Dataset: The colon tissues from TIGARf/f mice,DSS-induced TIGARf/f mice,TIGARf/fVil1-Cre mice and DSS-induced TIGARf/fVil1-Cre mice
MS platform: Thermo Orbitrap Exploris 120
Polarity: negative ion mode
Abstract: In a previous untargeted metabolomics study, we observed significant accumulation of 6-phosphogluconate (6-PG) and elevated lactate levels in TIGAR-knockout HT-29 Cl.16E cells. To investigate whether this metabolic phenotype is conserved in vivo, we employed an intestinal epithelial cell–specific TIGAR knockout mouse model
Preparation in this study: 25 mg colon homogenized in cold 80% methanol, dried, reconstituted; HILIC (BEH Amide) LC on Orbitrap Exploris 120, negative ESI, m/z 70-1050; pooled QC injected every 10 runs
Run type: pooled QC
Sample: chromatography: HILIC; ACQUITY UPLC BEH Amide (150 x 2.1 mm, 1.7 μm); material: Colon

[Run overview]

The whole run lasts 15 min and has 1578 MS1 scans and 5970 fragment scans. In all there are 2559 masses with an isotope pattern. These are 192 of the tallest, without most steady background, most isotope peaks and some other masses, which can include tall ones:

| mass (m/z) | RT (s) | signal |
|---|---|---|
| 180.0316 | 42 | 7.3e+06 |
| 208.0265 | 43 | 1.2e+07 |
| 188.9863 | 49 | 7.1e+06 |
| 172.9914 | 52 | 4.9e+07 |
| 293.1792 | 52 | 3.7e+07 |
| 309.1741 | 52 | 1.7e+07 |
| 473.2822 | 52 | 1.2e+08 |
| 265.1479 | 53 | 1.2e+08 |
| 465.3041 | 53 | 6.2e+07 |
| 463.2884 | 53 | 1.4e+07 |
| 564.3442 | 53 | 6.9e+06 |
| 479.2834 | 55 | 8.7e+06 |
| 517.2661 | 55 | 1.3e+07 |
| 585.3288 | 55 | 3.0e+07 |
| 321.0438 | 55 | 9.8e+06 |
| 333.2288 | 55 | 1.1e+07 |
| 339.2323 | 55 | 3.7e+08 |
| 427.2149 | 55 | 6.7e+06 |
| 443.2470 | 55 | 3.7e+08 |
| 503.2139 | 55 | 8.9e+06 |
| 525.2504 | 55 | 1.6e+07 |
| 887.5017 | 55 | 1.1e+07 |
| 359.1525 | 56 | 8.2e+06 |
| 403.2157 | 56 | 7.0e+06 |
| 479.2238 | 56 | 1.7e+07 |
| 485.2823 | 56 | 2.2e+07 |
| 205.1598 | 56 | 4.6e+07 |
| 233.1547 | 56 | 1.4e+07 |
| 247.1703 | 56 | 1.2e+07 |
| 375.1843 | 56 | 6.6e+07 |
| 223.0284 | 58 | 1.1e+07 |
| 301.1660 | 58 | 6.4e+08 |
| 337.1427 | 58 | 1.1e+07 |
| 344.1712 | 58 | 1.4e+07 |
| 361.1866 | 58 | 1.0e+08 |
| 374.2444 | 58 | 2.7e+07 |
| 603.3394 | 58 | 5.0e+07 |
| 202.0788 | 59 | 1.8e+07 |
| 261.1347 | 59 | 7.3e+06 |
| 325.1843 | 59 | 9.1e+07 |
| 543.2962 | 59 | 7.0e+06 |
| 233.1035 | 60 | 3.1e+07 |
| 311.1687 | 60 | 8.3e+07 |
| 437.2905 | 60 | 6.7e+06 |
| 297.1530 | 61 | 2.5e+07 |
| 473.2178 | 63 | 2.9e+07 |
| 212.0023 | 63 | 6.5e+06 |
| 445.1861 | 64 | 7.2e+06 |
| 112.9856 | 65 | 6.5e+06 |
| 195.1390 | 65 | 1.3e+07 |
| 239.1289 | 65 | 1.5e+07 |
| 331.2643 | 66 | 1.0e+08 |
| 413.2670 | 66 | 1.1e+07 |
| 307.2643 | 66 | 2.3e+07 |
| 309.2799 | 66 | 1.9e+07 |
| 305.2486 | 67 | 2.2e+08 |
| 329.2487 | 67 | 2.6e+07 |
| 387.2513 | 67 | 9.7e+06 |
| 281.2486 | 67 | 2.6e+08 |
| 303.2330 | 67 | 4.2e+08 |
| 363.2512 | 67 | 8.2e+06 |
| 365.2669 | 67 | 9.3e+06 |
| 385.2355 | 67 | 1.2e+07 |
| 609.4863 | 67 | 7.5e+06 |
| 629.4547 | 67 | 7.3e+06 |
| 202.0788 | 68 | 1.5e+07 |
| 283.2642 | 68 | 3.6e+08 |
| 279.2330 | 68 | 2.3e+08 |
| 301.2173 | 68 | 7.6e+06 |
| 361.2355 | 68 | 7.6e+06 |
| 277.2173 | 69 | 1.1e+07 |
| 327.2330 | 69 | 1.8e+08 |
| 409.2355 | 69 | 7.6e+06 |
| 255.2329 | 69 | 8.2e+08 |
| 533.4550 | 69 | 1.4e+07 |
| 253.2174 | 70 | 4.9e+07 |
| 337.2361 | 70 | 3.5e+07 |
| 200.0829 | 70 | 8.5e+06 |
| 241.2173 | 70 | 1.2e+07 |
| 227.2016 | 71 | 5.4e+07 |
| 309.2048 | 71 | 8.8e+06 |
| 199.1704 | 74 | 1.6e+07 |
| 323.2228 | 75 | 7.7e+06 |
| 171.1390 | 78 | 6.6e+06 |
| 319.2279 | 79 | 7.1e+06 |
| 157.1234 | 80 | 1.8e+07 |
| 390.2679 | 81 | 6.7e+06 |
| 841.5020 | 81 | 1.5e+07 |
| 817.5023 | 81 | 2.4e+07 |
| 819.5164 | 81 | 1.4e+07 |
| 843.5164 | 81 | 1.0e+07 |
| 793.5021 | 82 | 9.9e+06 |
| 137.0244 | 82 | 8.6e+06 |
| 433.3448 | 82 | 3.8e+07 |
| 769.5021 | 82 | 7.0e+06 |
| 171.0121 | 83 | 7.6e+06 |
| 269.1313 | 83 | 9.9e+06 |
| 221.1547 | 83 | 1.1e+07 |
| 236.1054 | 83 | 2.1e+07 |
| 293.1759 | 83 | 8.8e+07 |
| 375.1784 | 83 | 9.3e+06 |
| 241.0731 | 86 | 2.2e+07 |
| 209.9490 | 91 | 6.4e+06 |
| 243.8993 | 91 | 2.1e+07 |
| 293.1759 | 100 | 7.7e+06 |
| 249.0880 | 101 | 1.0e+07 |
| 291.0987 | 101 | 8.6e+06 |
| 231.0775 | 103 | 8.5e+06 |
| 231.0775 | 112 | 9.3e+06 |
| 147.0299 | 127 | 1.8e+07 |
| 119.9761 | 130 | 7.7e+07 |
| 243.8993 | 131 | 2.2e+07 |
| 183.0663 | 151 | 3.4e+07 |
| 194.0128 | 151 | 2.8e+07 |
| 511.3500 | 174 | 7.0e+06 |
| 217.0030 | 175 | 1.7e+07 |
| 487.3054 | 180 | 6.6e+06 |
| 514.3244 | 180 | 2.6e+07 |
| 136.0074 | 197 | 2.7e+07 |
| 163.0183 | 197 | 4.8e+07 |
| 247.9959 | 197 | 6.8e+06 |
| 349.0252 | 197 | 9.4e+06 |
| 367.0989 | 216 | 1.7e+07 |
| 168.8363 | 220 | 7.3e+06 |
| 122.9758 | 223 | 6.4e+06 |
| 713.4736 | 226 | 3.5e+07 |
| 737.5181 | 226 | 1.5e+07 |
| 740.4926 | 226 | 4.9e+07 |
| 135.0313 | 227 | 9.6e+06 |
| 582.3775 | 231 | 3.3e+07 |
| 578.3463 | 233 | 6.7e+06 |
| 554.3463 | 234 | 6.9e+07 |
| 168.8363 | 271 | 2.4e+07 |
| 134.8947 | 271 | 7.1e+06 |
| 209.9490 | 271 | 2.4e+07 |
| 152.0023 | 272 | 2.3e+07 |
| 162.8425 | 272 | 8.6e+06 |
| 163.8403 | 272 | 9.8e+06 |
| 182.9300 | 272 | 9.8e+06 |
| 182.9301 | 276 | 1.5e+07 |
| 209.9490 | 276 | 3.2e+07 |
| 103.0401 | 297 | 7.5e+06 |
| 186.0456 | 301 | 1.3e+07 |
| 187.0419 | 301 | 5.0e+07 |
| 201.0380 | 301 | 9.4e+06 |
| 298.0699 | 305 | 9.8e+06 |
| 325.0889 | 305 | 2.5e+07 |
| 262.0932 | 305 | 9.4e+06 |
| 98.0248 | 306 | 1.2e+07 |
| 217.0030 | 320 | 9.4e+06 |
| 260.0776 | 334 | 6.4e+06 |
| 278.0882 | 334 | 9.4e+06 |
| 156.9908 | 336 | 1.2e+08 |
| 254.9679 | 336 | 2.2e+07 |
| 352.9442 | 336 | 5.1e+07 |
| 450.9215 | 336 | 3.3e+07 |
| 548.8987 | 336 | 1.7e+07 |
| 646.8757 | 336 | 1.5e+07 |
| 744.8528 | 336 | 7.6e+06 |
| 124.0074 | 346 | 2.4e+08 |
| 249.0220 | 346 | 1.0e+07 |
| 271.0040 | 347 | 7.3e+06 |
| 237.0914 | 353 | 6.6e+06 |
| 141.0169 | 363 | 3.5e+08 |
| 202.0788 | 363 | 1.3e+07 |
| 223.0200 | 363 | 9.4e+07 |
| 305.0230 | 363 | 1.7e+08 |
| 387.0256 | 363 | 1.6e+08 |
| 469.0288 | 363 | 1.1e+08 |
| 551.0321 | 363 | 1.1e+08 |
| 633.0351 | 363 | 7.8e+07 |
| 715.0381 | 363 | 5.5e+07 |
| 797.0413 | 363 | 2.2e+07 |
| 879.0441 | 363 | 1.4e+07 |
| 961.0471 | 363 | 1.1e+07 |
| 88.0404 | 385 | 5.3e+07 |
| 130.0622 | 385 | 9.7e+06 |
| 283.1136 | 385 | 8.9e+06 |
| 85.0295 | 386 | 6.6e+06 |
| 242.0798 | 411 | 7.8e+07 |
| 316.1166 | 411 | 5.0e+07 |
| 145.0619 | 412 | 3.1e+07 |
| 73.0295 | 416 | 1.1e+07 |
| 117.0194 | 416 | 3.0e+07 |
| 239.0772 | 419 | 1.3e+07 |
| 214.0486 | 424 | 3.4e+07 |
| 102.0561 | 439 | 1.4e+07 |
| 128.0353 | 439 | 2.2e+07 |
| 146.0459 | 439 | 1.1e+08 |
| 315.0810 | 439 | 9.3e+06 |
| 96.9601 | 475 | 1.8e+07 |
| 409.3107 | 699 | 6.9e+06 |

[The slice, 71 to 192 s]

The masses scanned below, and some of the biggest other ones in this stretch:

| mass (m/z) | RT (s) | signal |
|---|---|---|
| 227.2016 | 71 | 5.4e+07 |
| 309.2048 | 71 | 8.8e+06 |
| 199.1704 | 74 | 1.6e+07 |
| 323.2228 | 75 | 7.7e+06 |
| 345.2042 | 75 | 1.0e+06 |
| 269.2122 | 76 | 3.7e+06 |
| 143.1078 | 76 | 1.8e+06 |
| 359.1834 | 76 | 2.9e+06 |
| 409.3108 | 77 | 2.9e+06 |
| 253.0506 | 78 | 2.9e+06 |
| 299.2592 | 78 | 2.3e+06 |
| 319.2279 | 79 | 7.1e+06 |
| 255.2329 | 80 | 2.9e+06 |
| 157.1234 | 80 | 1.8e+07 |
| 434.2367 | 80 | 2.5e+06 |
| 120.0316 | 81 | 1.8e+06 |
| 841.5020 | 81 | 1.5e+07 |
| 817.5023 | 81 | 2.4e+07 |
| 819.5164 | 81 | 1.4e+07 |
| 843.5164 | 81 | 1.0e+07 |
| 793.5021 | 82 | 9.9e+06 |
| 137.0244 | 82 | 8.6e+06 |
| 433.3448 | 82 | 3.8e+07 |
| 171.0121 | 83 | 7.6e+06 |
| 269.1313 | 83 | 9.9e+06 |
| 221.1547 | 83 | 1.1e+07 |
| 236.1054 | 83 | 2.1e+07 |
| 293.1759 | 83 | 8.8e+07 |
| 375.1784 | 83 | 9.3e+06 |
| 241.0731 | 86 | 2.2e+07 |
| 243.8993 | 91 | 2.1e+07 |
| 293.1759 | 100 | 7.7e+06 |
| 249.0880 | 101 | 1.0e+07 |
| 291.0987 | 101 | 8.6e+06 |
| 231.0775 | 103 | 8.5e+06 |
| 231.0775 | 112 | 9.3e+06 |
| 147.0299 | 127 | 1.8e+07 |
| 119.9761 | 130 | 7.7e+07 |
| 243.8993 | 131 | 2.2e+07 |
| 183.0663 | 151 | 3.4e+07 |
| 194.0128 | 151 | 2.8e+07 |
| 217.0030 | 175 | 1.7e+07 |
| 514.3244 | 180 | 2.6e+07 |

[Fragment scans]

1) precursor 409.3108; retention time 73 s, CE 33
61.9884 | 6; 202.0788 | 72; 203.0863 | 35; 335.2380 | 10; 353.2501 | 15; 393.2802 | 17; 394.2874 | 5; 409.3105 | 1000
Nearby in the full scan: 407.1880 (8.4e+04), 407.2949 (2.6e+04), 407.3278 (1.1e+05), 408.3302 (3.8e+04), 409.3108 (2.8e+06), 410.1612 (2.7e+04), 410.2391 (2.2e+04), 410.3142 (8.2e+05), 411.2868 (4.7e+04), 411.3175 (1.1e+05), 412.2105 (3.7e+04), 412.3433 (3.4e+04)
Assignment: C28H41O2-; most likely C28H42O2 as [M-H]-. No structure assigned.

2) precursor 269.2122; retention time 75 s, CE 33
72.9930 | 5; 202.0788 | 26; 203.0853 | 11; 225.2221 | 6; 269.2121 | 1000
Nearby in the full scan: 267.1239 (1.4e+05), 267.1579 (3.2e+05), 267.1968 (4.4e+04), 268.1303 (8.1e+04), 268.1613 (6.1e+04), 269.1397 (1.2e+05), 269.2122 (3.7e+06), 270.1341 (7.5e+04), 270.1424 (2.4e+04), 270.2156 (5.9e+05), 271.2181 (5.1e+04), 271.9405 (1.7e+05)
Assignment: The ion is C16H29O3-. This scan alone may not settle the call.

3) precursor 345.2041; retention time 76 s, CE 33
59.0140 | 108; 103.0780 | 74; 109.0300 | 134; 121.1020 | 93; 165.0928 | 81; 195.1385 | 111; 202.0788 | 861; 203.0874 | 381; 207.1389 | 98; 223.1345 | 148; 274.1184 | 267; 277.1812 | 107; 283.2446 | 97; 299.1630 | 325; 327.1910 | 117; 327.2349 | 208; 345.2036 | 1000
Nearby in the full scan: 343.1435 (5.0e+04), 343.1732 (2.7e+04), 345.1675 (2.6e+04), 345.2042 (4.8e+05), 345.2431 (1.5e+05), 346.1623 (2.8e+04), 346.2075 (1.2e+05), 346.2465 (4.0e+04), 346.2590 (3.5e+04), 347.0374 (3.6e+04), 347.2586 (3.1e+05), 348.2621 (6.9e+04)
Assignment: Tentative composition C19H30NaO4-. This ion alone may not settle the call.

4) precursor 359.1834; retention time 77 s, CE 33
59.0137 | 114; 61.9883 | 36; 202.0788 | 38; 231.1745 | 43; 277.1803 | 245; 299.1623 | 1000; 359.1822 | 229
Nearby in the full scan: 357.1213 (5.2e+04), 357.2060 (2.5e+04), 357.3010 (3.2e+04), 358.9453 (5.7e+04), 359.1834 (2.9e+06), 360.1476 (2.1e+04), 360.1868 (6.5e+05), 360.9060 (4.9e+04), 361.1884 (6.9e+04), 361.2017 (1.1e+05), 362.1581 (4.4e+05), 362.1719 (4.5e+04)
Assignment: Precursor loses C2H4O2 to 299.1623. Fragments with one fitting formula: 59.0137 C2H3O2-. No confident formula. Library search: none.

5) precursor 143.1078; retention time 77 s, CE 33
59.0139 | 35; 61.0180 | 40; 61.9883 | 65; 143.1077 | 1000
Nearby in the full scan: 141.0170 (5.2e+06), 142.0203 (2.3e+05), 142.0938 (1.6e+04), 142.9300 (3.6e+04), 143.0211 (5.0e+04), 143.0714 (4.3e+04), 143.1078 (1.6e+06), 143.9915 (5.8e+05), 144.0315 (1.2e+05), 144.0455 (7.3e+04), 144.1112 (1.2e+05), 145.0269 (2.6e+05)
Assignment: The ion is C8H15O2-.

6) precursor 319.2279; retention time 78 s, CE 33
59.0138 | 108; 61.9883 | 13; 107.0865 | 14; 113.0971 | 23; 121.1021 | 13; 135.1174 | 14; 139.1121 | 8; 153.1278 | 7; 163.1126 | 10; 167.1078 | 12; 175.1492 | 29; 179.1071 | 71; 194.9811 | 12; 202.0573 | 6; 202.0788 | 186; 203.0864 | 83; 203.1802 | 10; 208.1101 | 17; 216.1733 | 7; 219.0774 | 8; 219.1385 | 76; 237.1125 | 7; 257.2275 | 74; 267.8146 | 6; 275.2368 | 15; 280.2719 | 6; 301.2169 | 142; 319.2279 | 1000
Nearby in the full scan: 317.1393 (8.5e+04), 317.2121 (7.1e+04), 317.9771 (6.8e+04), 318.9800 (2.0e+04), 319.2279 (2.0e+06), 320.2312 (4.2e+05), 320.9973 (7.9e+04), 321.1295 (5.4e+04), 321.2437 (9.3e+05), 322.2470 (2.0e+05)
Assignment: The ion is C20H31O3-. Confidence 1.00.
Peaks: 59.0138 = C2H3O2- | 107.0865 = C8H11- | 113.0971 = C7H13O- | 121.1021 = C9H13- | 135.1174 = C10H15- | 139.1121 = C9H15O- | 163.1126 = C11H15O- | 167.1078 = C10H15O2- | 175.1492 = C13H19- | 179.1071 = C11H15O2- | 203.1802 = C15H23- | 219.1385 = C14H19O2- | 257.2275 = C19H29- (CH2O3 lost) | 301.2169 = C20H29O2- (H2O lost) | 319.2279 = C20H31O3- (precursor)

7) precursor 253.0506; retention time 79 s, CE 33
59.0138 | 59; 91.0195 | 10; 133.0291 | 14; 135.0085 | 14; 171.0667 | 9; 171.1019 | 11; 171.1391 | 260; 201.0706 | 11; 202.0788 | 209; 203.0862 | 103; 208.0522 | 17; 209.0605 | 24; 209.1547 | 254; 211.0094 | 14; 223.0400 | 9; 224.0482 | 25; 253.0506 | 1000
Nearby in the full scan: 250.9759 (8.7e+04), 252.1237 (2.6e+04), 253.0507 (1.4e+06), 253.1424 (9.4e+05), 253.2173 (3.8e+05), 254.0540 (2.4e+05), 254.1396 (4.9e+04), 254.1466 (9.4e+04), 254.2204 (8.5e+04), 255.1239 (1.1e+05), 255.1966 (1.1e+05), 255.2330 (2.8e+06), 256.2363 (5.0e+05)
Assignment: The ion is C15H9O4-.

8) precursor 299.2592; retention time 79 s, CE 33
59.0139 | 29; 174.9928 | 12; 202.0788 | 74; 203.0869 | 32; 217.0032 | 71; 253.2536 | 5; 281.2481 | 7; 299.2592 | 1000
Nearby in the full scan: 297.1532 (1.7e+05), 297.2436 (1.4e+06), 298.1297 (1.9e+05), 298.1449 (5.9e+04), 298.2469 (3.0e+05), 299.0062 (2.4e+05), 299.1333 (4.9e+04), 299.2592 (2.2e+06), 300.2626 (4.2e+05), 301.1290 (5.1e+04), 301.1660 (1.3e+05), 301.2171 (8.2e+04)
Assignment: Tentative composition C18H35O3-.

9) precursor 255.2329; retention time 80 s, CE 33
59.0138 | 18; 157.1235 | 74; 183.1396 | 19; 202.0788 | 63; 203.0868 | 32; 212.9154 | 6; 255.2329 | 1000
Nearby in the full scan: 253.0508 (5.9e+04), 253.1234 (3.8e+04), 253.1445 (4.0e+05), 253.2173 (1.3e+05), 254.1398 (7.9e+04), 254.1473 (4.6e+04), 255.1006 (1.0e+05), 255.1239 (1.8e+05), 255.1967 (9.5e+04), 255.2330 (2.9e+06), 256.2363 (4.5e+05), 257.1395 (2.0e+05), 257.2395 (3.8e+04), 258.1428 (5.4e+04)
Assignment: The ion is C16H31O2-. Confidence 0.97. Likely class: Fatty Acyls. May be an in-source fragment.
Peaks: 59.0138 = C2H3O2- | 157.1235 = C9H17O2- (C7H14 lost) | 183.1396 = C11H19O2- (C5H12 lost) | 255.2329 = C16H31O2- (precursor)

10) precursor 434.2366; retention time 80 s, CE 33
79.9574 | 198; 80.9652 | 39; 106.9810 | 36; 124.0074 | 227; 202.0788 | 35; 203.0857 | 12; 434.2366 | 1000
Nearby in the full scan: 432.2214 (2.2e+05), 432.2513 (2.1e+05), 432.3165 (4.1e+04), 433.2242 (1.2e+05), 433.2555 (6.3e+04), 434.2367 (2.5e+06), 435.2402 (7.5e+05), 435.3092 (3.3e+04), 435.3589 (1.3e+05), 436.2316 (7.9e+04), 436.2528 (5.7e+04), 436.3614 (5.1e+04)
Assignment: A weak lead: FA 22:6 amide of taurine, C24H37NO4S, [M-H]-. Confidence 0.77.
Peaks: 80.9652 = HO3S- | 106.9810 = C2H3O3S- | 124.0074 = C2H6NO3S- | 434.2366 = C24H36NO4S- (precursor)

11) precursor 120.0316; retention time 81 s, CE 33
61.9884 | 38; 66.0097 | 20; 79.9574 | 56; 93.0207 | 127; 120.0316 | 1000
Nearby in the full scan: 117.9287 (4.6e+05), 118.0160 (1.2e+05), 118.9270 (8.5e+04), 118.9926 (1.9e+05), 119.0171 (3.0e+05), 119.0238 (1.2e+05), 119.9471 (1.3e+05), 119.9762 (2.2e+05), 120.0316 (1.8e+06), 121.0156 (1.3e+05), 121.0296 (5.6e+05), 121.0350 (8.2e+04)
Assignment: The ion is C4H2N5-. Confidence 1.00.

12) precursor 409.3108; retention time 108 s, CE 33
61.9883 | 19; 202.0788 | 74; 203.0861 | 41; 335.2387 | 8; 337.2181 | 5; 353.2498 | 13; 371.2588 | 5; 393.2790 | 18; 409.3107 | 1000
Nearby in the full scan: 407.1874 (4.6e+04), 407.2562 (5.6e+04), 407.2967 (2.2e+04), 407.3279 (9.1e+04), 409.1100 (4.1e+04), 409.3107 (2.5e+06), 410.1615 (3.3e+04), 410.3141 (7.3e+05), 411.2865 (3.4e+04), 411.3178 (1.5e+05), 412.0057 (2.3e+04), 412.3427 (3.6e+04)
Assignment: Tentative composition C28H41O2-.

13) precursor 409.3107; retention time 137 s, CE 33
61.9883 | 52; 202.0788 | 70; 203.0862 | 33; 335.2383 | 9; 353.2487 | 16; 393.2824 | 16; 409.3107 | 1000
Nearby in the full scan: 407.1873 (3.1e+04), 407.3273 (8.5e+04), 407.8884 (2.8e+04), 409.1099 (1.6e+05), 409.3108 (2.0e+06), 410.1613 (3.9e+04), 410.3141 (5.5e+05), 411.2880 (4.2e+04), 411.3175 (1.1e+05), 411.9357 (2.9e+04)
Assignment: Tentative composition C28H41O2-.

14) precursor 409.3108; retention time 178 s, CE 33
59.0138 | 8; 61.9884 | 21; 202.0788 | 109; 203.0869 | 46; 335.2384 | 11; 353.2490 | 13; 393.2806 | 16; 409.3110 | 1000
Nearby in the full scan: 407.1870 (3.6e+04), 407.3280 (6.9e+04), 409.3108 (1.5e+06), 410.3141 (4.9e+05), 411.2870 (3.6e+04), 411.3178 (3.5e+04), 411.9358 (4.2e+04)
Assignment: Tentative composition C28H41O2-.

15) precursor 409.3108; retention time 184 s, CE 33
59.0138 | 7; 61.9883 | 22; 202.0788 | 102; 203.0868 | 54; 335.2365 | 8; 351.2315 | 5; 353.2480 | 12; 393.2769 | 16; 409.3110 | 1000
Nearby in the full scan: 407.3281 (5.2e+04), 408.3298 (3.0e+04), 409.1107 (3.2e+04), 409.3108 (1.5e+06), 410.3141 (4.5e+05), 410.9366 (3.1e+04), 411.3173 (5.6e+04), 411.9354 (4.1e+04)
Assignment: Tentative composition C28H41O2-.

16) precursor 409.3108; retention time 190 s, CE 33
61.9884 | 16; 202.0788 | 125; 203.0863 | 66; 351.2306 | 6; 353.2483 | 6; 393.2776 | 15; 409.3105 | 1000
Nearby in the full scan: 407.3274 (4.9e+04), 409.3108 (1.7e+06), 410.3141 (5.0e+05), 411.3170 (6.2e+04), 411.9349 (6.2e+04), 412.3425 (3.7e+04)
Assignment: Tentative composition C28H41O2-.

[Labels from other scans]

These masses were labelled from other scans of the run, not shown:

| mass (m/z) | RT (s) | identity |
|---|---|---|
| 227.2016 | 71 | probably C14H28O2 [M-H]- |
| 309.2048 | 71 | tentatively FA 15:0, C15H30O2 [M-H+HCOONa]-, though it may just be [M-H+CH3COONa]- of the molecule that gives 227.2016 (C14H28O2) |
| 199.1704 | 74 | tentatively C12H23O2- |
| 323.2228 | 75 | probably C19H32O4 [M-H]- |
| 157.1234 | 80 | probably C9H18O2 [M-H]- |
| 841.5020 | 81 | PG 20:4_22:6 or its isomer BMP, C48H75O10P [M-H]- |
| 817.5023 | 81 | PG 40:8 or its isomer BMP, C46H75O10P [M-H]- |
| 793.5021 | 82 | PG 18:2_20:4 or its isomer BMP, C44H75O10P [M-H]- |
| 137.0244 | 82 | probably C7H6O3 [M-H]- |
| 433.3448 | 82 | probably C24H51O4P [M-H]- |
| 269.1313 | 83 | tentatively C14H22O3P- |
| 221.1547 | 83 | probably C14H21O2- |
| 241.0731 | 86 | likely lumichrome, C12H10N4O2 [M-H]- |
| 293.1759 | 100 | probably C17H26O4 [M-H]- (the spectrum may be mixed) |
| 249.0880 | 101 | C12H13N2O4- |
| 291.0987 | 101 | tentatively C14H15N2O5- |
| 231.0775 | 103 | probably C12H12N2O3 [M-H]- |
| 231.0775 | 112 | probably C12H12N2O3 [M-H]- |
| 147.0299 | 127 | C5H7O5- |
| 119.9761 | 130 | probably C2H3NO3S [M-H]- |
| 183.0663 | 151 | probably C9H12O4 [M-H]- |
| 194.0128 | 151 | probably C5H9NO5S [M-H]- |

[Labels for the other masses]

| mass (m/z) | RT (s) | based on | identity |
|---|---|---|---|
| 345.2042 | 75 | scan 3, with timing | probably [M+Na-2H]- of the molecule that gives 323.2228 (C19H32O4) |
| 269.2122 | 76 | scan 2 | probably C16H29O3- |
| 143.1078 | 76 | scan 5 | probably C8H15O2- |
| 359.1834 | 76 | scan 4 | unlabelled |
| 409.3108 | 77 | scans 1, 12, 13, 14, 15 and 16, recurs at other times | probably C28H42O2 [M-H]- (perhaps background, or a peak's tail) |
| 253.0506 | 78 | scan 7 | probably C15H9O4- |
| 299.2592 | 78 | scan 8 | tentatively C18H35O3- |
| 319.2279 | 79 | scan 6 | C20H31O3- |
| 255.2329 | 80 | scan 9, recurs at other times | C16H31O2- (perhaps background, or a peak's tail) |
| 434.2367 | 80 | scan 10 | tentatively FA 22:6 amide of taurine, C24H37NO4S [M-H]- |
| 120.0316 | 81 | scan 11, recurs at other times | C4H2N5- (perhaps background, or a peak's tail) |
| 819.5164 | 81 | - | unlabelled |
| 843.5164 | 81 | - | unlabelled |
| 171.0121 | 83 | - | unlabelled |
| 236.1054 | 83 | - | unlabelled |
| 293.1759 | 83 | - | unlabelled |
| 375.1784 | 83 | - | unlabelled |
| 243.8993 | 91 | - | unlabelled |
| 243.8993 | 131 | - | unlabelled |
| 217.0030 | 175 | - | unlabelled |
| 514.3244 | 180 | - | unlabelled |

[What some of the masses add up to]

- At 75 s, 2 masses probably come from one molecule, C19H32O4: 323.2228 [M-H]- and 345.2042 [M+Na-2H]-.